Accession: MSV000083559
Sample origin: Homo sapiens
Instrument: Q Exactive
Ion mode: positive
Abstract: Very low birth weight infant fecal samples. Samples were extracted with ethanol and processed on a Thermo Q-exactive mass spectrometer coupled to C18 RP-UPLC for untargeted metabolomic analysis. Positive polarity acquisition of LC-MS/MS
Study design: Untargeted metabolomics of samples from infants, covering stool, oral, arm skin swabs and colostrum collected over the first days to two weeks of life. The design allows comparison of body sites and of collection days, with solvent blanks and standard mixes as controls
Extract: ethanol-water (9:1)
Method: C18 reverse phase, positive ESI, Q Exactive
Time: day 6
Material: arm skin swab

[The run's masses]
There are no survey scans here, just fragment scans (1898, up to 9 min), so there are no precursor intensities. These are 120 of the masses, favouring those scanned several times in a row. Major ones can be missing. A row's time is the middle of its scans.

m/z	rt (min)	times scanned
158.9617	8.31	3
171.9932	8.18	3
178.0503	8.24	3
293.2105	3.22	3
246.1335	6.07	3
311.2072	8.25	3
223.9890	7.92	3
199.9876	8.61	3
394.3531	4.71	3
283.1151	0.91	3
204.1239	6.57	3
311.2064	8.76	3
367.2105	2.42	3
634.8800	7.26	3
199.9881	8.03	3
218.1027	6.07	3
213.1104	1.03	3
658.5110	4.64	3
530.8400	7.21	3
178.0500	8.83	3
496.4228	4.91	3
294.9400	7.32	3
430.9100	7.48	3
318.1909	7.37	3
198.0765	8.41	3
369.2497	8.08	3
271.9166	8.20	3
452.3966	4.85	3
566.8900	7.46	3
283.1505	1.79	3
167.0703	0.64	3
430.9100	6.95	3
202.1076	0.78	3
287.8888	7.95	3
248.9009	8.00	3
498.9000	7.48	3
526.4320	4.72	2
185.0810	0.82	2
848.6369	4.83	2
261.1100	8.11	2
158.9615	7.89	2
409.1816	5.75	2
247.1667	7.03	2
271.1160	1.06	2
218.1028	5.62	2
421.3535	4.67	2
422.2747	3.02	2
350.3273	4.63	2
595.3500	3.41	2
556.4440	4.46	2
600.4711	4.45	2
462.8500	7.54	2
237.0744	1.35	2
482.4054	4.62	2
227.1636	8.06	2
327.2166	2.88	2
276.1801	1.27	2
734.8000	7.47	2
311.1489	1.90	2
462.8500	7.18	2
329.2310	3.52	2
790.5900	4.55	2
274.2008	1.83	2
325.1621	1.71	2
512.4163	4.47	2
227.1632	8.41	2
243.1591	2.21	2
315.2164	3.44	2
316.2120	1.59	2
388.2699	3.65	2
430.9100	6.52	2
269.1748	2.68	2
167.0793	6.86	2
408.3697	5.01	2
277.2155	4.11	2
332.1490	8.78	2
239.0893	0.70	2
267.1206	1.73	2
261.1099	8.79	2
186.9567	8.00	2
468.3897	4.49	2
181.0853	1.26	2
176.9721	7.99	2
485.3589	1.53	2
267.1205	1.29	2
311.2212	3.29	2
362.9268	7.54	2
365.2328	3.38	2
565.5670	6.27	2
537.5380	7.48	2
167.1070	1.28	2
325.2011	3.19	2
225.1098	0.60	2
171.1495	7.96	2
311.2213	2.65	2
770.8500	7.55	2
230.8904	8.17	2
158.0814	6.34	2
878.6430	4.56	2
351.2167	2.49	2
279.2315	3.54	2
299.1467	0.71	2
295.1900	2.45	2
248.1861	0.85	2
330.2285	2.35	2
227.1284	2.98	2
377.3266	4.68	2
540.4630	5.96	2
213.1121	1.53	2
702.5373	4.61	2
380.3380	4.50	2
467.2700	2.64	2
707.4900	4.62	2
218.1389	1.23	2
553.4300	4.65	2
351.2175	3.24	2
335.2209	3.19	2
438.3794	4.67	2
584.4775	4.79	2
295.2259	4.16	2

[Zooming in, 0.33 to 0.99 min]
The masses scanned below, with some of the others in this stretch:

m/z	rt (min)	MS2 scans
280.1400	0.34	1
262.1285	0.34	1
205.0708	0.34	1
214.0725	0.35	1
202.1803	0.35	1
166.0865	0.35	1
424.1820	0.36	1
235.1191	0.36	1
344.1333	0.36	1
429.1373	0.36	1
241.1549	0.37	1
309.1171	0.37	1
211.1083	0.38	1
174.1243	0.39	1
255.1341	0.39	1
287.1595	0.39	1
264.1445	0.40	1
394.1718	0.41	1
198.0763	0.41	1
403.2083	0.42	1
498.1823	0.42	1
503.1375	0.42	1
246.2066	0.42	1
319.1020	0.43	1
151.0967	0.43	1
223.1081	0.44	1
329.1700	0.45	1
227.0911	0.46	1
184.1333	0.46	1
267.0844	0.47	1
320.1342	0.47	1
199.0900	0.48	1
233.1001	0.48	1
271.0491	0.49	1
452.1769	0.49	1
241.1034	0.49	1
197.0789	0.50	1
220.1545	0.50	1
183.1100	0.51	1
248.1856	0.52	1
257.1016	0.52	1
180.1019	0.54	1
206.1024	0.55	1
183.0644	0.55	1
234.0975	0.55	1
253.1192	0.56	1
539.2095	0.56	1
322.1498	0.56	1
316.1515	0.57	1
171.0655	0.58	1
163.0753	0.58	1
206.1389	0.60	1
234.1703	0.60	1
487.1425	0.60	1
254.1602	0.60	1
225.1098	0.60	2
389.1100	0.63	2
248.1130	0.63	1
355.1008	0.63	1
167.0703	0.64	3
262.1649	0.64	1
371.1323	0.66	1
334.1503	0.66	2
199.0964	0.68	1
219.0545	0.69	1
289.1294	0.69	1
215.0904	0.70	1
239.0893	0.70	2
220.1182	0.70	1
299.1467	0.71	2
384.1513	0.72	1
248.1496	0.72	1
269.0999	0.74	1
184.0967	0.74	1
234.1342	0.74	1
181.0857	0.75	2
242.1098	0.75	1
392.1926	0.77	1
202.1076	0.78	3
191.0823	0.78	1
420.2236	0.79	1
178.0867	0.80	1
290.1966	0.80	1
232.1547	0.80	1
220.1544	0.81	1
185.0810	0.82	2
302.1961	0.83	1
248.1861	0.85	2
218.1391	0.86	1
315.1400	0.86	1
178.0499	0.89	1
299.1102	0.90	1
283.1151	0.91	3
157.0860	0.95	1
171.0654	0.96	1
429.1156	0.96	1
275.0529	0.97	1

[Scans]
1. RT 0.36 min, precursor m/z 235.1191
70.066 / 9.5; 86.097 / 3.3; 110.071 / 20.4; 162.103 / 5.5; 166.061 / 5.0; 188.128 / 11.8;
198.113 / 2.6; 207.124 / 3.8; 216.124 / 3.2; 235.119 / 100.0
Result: [M+H]+ of C11H14N4O2; a weak lead is Cyclo(his-pro), O=C1C(Cc2cnc[nH]2)N=C(O)C2CCCN12 or something close to it. Likely class: Carboxylic acids and derivatives.
Peak assignments: 235.119: C11H15N4O2+ precursor | 207.124: C10H15N4O+ loss of CO | 166.061: C7H8N3O2+ loss of C4H7N | 162.103: C9H12N3+ loss of C2H3NO2 | 110.071: C5H8N3+ | 86.097: C5H12N+ | 70.066: C4H8N+
Structure candidates for C11H14N4O2 [M+H]+, most likely first: Cyclo(his-pro), O=C1C(Cc2cnc[nH]2)N=C(O)C2CCCN12 (0.32) | none of these (0.68)

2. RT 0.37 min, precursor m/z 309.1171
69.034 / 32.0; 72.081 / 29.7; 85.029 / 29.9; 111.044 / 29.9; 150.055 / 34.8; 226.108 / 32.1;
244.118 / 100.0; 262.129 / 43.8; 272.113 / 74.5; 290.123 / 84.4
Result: By mass alone: 85.029 C4H5O2+, 72.081 C4H10N+, 69.034 C4H5O+.

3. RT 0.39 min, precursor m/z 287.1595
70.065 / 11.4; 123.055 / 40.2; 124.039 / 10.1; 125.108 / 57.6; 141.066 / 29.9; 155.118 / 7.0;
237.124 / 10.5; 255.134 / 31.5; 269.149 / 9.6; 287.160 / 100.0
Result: Likely formula C13H22N2O5 ([M+H]+, ion C13H23N2O5+).
Peak assignments: 287.160: C13H23N2O5+ precursor | 269.149: C13H21N2O4+ loss of H2O | 255.134: C12H19N2O4+ loss of CH4O | 237.124: C12H17N2O3+ | 155.118: C8H15N2O+ | 141.066: C6H9N2O2+ | 125.108: C7H13N2+ | 124.039: C6H6NO2+ | 123.055: C6H7N2O+ | 70.065: C4H8N+

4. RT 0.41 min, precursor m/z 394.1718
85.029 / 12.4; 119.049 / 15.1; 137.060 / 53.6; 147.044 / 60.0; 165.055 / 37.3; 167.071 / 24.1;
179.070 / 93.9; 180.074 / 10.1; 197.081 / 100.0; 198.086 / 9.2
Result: Likely formula C16H24O10 ([M+NH4]+, ion C16H28NO10+).
Peak assignments: 197.081: C10H13O4+ | 179.070: C10H11O3+ | 167.071: C9H11O3+ | 165.055: C9H9O3+ | 147.044: C9H7O2+ | 137.060: C8H9O2+ | 119.049: C8H7O+ | 85.029: C4H5O2+
Structure candidates for C16H24O10 [M+NH4]+, most likely first: Guaiacylglycerol 2-glucoside, COc1cc(C(O)C(CO)OC2OC(CO)C(O)C(O)C2O)ccc1O (0.06) | COc1cc(C(O)C(O)CO)ccc1OC1OC(CO)C(O)C(O)C1O (0.06) | none of these (0.88)

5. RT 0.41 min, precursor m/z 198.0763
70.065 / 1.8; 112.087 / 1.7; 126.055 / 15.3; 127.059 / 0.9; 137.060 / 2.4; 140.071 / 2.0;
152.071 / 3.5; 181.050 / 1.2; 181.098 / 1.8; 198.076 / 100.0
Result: The ion is C9H12NO4+.
Peak assignments: 198.076: C9H12NO4+ precursor | 181.050: C9H9O4+ loss of NH3 | 152.071: C8H10NO2+ loss of CH2O2 | 140.071: C7H10NO2+ loss of C2H2O2 | 137.060: C8H9O2+ loss of CH3NO2 | 126.055: C6H8NO2+ loss of C3H4O2 | 70.065: C4H8N+

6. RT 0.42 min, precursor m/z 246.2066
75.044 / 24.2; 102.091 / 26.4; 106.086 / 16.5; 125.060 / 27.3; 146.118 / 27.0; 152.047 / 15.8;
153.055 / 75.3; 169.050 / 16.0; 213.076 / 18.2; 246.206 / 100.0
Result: Ion formula probably C13H28NO3+.

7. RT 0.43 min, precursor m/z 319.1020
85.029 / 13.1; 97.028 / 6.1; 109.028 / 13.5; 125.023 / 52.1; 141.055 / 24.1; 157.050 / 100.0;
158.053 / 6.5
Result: Ion formula probably C11H20NaO9+. A better scan would help confirm this.
Peak assignments: 157.050: C7H9O4+ | 141.055: C7H9O3+ | 125.023: C6H5O3+ | 109.028: C6H5O2+ | 97.028: C5H5O2+ | 85.029: C4H5O2+

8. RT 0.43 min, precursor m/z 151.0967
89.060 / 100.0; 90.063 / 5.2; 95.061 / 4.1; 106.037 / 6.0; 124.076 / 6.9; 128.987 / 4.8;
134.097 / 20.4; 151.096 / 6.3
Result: Likely formula C6H14O4 ([M+H]+, ion C6H15O4+). A better scan would help confirm this.
Peak assignments: 151.096: C6H15O4+ precursor | 89.060: C4H9O2+ loss of C2H6O2
Structure candidates for C6H14O4 [M+H]+, most likely first: Triethylene glycol, OCCOCCOCCO (0.42) | none of these (0.58)

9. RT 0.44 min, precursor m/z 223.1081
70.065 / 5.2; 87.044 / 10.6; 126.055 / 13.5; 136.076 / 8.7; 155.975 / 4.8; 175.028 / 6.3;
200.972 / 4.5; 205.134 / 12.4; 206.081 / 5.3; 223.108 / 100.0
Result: Ion formula probably C11H15N2O3+.
Peak assignments: 223.108: C11H15N2O3+ precursor | 206.081: C11H12NO3+ loss of NH3 | 136.076: C8H10NO+ loss of C3H5NO2 | 126.055: C6H8NO2+ loss of C5H7NO | 87.044: C4H7O2+ | 70.065: C4H8N+

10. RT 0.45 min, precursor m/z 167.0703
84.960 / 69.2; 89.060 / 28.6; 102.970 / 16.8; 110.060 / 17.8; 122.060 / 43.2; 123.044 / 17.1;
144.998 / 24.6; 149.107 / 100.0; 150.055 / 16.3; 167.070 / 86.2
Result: The ion is C9H11O3+. Possibly formed in the source.

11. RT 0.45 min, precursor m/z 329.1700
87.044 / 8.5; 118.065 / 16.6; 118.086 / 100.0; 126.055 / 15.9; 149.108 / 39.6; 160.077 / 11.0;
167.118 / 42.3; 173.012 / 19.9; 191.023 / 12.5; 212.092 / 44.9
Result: Precursor loses C6H10O5 to 167.118, C6H12O6 to 149.108. Ranked ion formulas (unconfirmed): C15H25N2O6+, score 0.80. Top candidate: [M+H]+ of C15H24N2O6. Under C15H25N2O6+: fragments: 212.092 C10H14NO4+, 167.118 C9H15N2O+, 160.077 C10H10NO+, 149.108 C9H13N2+, 126.055 C6H8NO2+, 118.086 C5H12NO2+, 118.065 C8H8N+, 87.044 C4H7O2+.

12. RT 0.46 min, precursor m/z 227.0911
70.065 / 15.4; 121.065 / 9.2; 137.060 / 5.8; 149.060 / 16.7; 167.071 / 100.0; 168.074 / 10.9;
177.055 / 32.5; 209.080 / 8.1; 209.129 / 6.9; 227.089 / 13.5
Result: Precursor loses C2H4O2 to 167.071. By mass alone: 70.065 C4H8N+.

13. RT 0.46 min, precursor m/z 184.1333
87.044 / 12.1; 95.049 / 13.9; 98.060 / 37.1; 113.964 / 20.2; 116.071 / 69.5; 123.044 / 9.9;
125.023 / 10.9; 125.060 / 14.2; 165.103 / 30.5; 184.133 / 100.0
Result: Likely formula C10H17NO2 ([M+H]+, ion C10H18NO2+).
Peak assignments: 184.133: C10H18NO2+ precursor | 125.060: C7H9O2+ loss of C3H9N | 116.071: C5H10NO2+ loss of C5H8 | 98.060: C5H8NO+ loss of C5H10O | 95.049: C6H7O+ loss of C4H11NO | 87.044: C4H7O2+ loss of C6H11N

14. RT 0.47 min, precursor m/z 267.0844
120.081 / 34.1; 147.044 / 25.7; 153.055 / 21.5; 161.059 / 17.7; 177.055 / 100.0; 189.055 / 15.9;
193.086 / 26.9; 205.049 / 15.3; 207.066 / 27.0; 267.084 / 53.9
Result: By mass alone: 120.081 C8H10N+.

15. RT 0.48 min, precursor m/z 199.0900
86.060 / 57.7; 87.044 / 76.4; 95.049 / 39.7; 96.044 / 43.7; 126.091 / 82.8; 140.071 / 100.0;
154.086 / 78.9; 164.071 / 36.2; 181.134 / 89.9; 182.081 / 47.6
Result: By mass alone: 86.060 C4H8NO+.

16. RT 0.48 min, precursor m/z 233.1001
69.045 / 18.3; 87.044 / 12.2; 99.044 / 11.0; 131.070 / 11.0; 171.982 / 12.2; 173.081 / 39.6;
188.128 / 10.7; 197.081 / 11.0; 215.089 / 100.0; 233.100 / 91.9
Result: Ion formula probably C8H18NaO6+.
Peak assignments: 233.100: C8H18NaO6+ precursor | 215.089: C8H16NaO5+ loss of H2O | 173.081: C8H13O4+ | 131.070: C6H11O3+ | 99.044: C5H7O2+ | 87.044: C4H7O2+

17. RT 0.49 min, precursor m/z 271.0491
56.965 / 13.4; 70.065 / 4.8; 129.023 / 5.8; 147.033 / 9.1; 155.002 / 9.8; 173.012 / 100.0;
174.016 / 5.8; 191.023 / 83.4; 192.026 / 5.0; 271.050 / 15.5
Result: Likely metal adduct ion.

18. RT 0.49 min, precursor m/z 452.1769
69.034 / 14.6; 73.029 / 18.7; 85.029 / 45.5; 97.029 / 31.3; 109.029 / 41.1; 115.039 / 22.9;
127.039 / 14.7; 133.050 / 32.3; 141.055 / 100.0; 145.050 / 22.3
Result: Likely formula C18H26O12 ([M+NH4]+, ion C18H30NO12+).
Peak assignments: 145.050: C6H9O4+ | 141.055: C7H9O3+ | 133.050: C5H9O4+ | 127.039: C6H7O3+ | 115.039: C5H7O3+ | 109.029: C6H5O2+ | 97.029: C5H5O2+ | 85.029: C4H5O2+ | 73.029: C3H5O2+ | 69.034: C4H5O+

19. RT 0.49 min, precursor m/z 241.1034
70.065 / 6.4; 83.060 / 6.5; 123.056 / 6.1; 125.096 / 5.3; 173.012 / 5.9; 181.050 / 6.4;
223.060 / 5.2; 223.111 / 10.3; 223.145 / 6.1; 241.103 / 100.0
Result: No confident match or formula.

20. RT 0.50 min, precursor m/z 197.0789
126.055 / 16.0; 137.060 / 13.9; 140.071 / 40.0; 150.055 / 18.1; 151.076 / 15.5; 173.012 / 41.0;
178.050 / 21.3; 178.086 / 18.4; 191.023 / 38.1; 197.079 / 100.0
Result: Unassigned.

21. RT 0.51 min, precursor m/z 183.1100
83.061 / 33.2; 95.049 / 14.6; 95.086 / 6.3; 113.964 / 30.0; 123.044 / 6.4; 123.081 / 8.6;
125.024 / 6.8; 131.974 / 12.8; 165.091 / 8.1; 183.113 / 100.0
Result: Unassigned.

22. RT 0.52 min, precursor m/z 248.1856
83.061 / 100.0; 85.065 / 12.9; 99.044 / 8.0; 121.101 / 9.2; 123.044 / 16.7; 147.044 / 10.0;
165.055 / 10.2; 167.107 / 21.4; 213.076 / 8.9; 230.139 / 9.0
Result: The ion is C12H26NO4+. A better scan would help confirm this.

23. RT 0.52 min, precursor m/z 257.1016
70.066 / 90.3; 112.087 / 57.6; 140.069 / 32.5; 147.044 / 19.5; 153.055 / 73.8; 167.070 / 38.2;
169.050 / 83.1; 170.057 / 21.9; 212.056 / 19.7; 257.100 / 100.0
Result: By mass alone: 70.066 C4H8N+.

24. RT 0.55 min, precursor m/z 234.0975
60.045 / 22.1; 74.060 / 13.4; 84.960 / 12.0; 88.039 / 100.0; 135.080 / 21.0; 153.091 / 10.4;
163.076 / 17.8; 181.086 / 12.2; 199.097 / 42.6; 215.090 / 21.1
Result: Likely formula C9H15NO6 ([M+H]+, ion C9H16NO6+). Likely class: Carboxylic acids and derivatives.
Peak assignments: 88.039: C3H6NO2+ | 74.060: C3H8NO+ | 60.045: C2H6NO+

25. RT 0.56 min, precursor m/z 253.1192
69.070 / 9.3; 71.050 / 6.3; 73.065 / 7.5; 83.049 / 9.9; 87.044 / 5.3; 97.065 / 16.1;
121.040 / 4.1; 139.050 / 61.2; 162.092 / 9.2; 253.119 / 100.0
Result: Likely formula C12H16N2O4 ([M+H]+, ion C12H17N2O4+).
Peak assignments: 253.119: C12H17N2O4+ precursor | 162.092: C10H12NO+ loss of C2H5NO3 | 139.050: C6H7N2O2+ | 121.040: C6H5N2O+ | 97.065: C6H9O+ | 87.044: C4H7O2+ | 83.049: C5H7O+ | 73.065: C4H9O+ | 71.050: C4H7O+ | 69.070: C5H9+

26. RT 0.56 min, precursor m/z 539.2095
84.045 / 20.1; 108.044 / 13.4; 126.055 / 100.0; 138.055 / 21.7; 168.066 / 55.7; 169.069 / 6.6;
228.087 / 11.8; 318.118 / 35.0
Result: Likely formula C21H34N2O14 ([M+H]+, ion C21H35N2O14+). Likely class: Organooxygen compounds.
Peak assignments: 318.118: C13H20NO8+ | 228.087: C10H14NO5+ | 168.066: C8H10NO3+ | 138.055: C7H8NO2+ | 126.055: C6H8NO2+ | 108.044: C6H6NO+ | 84.045: C4H6NO+
Structure candidates for C21H34N2O14 [M+H]+, most likely first: (DAG)(NAM)-None, CC(=O)NC1C(OC2C(CO)OC(O)C(NC(C)=O)C2OC(C)C(=O)O)OC(COC(C)=O)C(O)C1O (0.12) | CC(=O)NC1C(O)OC(CO)C(OC2OC(COC(C)=O)C(O)C(OC(C)C(=O)O)C2NC(C)=O)C1O (in silico) (0.08) | (NAG)(DAM)-None, CC(=O)NC1C(OC2C(COC(C)=O)OC(O)C(NC(C)=O)C2OC(C)C(=O)O)OC(CO)C(O)C1O (0.05) | none of these (0.75)

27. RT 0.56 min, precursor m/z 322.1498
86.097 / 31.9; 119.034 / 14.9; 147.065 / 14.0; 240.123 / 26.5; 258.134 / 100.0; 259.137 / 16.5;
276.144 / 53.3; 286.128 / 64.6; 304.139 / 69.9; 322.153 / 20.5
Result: Likely formula C13H23NO8 ([M+H]+, ion C13H24NO8+). Likely class: Carboxylic acids and derivatives.
Peak assignments: 322.153: C13H24NO8+ precursor | 304.139: C13H22NO7+ loss of H2O | 286.128: C13H20NO6+ loss of 2 H2O | 276.144: C12H22NO6+ loss of CH2O2 | 258.134: C12H20NO5+ loss of CH2O2 + H2O | 240.123: C12H18NO4+ | 147.065: C6H11O4+ | 119.034: C4H7O4+ | 86.097: C5H12N+

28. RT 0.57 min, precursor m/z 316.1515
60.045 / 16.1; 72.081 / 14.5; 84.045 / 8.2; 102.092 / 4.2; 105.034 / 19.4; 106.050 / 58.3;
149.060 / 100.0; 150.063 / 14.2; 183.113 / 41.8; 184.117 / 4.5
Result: Likely formula C13H21N3O6 ([M+H]+, ion C13H22N3O6+).
Peak assignments: 183.113: C9H15N2O2+ | 149.060: C9H9O2+ | 106.050: C3H8NO3+ | 105.034: C7H5O+ | 102.092: C5H12NO+ | 84.045: C4H6NO+ | 72.081: C4H10N+ | 60.045: C2H6NO+
Structure candidates, most likely first: CC(C)C(NC(=O)C1CCC(=O)N1)C(=O)NC(CO)C(=O)O as [M+H]+ (in silico) (0.12) | Glu-Val-Ser, CC(C)C(NC(=O)C(N)CCC(=O)O)C(=O)NC(CO)C(=O)O as [M+H-H2O]+ (0.05) | none of these (0.83)

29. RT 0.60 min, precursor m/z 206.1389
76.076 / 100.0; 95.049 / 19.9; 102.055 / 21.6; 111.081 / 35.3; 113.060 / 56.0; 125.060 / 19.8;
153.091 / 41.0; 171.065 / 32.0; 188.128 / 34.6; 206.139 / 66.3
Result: The ion is C9H20NO4+.
Peak assignments: 206.139: C9H20NO4+ precursor | 188.128: C9H18NO3+ loss of H2O | 153.091: C9H13O2+ loss of 2 H2O + NH3 | 125.060: C7H9O2+ | 113.060: C6H9O2+ | 111.081: C7H11O+ | 102.055: C4H8NO2+ | 95.049: C6H7O+ | 76.076: C3H10NO+

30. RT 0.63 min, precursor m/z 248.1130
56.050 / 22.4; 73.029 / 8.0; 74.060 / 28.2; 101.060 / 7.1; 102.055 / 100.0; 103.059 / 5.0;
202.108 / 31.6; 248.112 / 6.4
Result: Ion formula probably C10H18NO6+. Likely class: Carboxylic acids and derivatives.
Peak assignments: 248.112: C10H18NO6+ precursor | 202.108: C9H16NO4+ loss of CH2O2 | 102.055: C4H8NO2+ | 101.060: C5H9O2+ | 74.060: C3H8NO+ | 73.029: C3H5O2+ | 56.050: C3H6N+

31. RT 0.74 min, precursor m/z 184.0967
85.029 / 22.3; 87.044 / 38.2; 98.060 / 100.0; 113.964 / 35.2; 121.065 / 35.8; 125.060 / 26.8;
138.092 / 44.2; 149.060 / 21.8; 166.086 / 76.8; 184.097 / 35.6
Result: The ion is C9H14NO3+.
Peak assignments: 184.097: C9H14NO3+ precursor | 166.086: C9H12NO2+ loss of H2O | 149.060: C9H9O2+ loss of H2O + NH3 | 138.092: C8H12NO+ loss of CH2O2 | 125.060: C7H9O2+ loss of C2H5NO | 121.065: C8H9O+ loss of CH5NO2 | 98.060: C5H8NO+ loss of C4H6O2 | 87.044: C4H7O2+ loss of C5H7NO | 85.029: C4H5O2+ loss of C5H9NO

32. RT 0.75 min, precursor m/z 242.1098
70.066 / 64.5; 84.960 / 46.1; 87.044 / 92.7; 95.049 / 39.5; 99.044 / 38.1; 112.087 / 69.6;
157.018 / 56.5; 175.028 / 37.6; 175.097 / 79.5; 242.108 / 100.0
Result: By mass alone: 87.044 C4H7O2+, 70.066 C4H8N+.

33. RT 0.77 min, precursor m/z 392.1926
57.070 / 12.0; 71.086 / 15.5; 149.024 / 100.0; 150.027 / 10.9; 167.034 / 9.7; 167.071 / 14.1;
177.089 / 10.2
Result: By mass alone: 71.086 C5H11+, 57.070 C4H9+.

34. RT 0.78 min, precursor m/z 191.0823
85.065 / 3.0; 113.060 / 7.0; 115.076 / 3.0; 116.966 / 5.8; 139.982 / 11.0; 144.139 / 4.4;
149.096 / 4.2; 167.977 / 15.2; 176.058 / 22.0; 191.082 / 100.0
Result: No confident match or formula.

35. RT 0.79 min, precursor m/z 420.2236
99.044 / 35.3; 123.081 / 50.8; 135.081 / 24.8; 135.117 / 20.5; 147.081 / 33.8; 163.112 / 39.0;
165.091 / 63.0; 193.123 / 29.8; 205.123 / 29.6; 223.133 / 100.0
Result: Likely formula C19H30O9 ([M+NH4]+, ion C19H34NO9+).
Peak assignments: 223.133: C13H19O3+ | 205.123: C13H17O2+ | 193.123: C12H17O2+ | 165.091: C10H13O2+ | 163.112: C11H15O+ | 147.081: C10H11O+ | 135.117: C10H15+ | 135.081: C9H11O+ | 123.081: C8H11O+ | 99.044: C5H7O2+

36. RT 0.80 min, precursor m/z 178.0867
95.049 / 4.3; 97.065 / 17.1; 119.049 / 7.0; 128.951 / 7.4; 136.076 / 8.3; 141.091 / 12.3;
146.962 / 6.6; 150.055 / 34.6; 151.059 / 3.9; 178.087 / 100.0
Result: The ion is C10H12NO2+.
Peak assignments: 178.087: C10H12NO2+ precursor | 150.055: C8H8NO2+ loss of C2H4 | 136.076: C8H10NO+ loss of C2H2O | 119.049: C8H7O+ loss of C2H5NO | 97.065: C6H9O+ loss of C4H3NO | 95.049: C6H7O+ loss of C4H5NO

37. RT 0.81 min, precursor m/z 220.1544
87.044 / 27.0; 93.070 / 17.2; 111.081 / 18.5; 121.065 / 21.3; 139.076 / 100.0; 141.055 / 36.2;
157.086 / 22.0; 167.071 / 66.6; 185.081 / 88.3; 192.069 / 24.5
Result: Likely formula C10H18O4 ([M+NH4]+, ion C10H22NO4+).
Peak assignments: 157.086: C8H13O3+ | 139.076: C8H11O2+ | 121.065: C8H9O+ | 111.081: C7H11O+ | 93.070: C7H9+ | 87.044: C4H7O2+

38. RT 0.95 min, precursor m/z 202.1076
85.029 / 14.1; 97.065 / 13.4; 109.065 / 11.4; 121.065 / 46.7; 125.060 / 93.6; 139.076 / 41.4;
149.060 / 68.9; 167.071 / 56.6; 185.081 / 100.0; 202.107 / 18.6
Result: The ion is C9H16NO4+.
Peak assignments: 202.107: C9H16NO4+ precursor | 185.081: C9H13O4+ loss of NH3 | 167.071: C9H11O3+ loss of H2O + NH3 | 149.060: C9H9O2+ loss of 2 H2O + NH3 | 139.076: C8H11O2+ loss of CH5NO2 | 125.060: C7H9O2+ loss of C2H7NO2 | 121.065: C8H9O+ | 109.065: C7H9O+ loss of C2H7NO3 | 97.065: C6H9O+ | 85.029: C4H5O2+

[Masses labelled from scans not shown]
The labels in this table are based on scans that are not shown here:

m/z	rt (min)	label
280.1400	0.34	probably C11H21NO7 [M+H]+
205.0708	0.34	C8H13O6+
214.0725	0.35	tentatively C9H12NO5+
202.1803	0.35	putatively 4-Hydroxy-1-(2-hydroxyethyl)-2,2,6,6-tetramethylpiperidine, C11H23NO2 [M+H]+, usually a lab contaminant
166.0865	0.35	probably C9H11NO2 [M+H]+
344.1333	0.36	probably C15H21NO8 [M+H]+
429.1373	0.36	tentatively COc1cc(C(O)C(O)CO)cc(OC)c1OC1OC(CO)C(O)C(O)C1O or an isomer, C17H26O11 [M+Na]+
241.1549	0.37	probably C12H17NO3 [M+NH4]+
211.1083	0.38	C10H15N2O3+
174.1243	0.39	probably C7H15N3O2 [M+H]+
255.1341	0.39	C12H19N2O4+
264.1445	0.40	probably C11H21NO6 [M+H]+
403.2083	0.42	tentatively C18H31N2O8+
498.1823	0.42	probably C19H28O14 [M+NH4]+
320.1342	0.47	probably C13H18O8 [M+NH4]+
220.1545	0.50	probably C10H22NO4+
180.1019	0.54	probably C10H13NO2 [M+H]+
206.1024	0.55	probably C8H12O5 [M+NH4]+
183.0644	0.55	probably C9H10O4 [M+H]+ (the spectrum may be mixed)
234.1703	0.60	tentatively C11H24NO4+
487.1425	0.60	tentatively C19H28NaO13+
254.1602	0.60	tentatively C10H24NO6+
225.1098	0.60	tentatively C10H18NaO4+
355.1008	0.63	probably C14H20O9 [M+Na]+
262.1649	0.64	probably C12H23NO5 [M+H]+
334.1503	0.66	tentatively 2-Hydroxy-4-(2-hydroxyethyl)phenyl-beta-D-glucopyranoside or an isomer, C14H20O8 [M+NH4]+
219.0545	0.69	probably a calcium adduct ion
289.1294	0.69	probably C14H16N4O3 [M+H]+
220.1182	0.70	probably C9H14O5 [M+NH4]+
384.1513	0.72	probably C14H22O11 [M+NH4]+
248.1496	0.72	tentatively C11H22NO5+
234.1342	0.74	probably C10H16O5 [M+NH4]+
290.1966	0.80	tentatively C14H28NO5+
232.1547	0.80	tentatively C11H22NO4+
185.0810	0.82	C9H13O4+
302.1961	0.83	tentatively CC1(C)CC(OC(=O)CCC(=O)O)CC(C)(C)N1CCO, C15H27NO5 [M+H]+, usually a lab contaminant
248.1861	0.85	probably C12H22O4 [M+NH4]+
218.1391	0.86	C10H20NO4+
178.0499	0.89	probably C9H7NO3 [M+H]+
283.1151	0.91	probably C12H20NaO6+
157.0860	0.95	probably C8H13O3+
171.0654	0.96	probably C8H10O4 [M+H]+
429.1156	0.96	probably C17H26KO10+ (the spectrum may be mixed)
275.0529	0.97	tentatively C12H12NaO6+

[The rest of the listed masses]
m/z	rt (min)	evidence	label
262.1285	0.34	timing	probably [M+H-H2O]+ of the molecule that gives 280.1400 (C11H21NO7)
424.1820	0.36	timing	probably [M+NH4]+ of the molecule that gives 429.1373 (C17H26O11)
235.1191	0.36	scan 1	tentatively Cyclo(his-pro) or an isomer, C11H14N4O2 [M+H]+
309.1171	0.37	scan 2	unknown
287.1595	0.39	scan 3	probably C13H22N2O5 [M+H]+
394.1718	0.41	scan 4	probably C16H24O10 [M+NH4]+
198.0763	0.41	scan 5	C9H12NO4+
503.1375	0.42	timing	probably [M+Na]+ of the molecule that gives 498.1823 (C19H28O14)
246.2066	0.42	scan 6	tentatively C13H28NO3+
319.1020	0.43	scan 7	tentatively C11H20NaO9+
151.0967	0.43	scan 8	probably C6H14O4 [M+H]+
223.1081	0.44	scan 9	tentatively C11H15N2O3+
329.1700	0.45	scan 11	unknown
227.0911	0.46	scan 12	unknown
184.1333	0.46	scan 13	probably C10H17NO2 [M+H]+
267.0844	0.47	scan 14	unknown
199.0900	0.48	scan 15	unknown
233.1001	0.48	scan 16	tentatively C8H18NaO6+
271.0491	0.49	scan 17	probably a metal adduct ion
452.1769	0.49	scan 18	probably C18H26O12 [M+NH4]+
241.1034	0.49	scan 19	unknown
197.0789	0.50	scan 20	unknown
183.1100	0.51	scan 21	unknown
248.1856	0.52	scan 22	probably C12H26NO4+
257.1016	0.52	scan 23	unknown
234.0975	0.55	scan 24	probably C9H15NO6 [M+H]+
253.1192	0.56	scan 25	probably C12H16N2O4 [M+H]+
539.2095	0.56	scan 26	probably C21H34N2O14 [M+H]+
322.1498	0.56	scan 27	probably C13H23NO8 [M+H]+
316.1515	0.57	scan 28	probably C13H21N3O6 [M+H]+
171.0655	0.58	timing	probably [M+H-H2O]+ of the molecule that gives 206.1024 (C8H12O5)
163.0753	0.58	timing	probably [M+H-NH3]+ of the molecule that gives 180.1019 (C10H13NO2)
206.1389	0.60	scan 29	C9H20NO4+
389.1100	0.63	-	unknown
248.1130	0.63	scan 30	tentatively C10H18NO6+
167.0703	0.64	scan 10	probably C9H11O3+
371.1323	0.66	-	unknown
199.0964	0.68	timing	probably [M+H-H2O]+ of the molecule that gives 234.1342 (C10H16O5)
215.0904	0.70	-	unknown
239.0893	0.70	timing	probably [M+Na]+ of the molecule that gives 234.1342 (C10H16O5)
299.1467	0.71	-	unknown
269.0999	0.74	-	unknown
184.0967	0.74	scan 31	C9H14NO3+
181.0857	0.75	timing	probably [M+H-2H2O]+ of the molecule that gives 234.1342 (C10H16O5)
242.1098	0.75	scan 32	unknown
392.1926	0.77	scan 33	unknown
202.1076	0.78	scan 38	C9H16NO4+
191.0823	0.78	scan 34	unknown
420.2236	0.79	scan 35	probably C19H30O9 [M+NH4]+
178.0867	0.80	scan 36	C10H12NO2+
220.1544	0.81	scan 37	probably C10H18O4 [M+NH4]+
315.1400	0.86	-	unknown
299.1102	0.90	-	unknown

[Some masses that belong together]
- At 0.34 min, 2 masses probably come from one molecule, C11H21NO7: 280.1400 [M+H]+ and 262.1285 [M+H-H2O]+.
- At 0.36 min, 2 masses probably come from one molecule, tentatively COc1cc(C(O)C(O)CO)cc(OC)c1OC1OC(CO)C(O)C(O)C1O or an isomer (C17H26O11): 429.1373 [M+Na]+ and 424.1820 [M+NH4]+.
- At 0.42 min, 2 masses probably come from one molecule, C19H28O14: 498.1823 [M+NH4]+ and 503.1375 [M+Na]+.
- At 0.54 min, 2 masses probably come from one molecule, C10H13NO2: 180.1019 [M+H]+ and 163.0753 [M+H-NH3]+.
- At 0.55 min, 2 masses probably come from one molecule, C8H12O5: 206.1024 [M+NH4]+ and 171.0655 [M+H-H2O]+.
- At 0.74 min, 4 masses probably come from one molecule, C10H16O5: 234.1342 [M+NH4]+, 239.0893 [M+Na]+, 199.0964 [M+H-H2O]+ and 181.0857 [M+H-2H2O]+.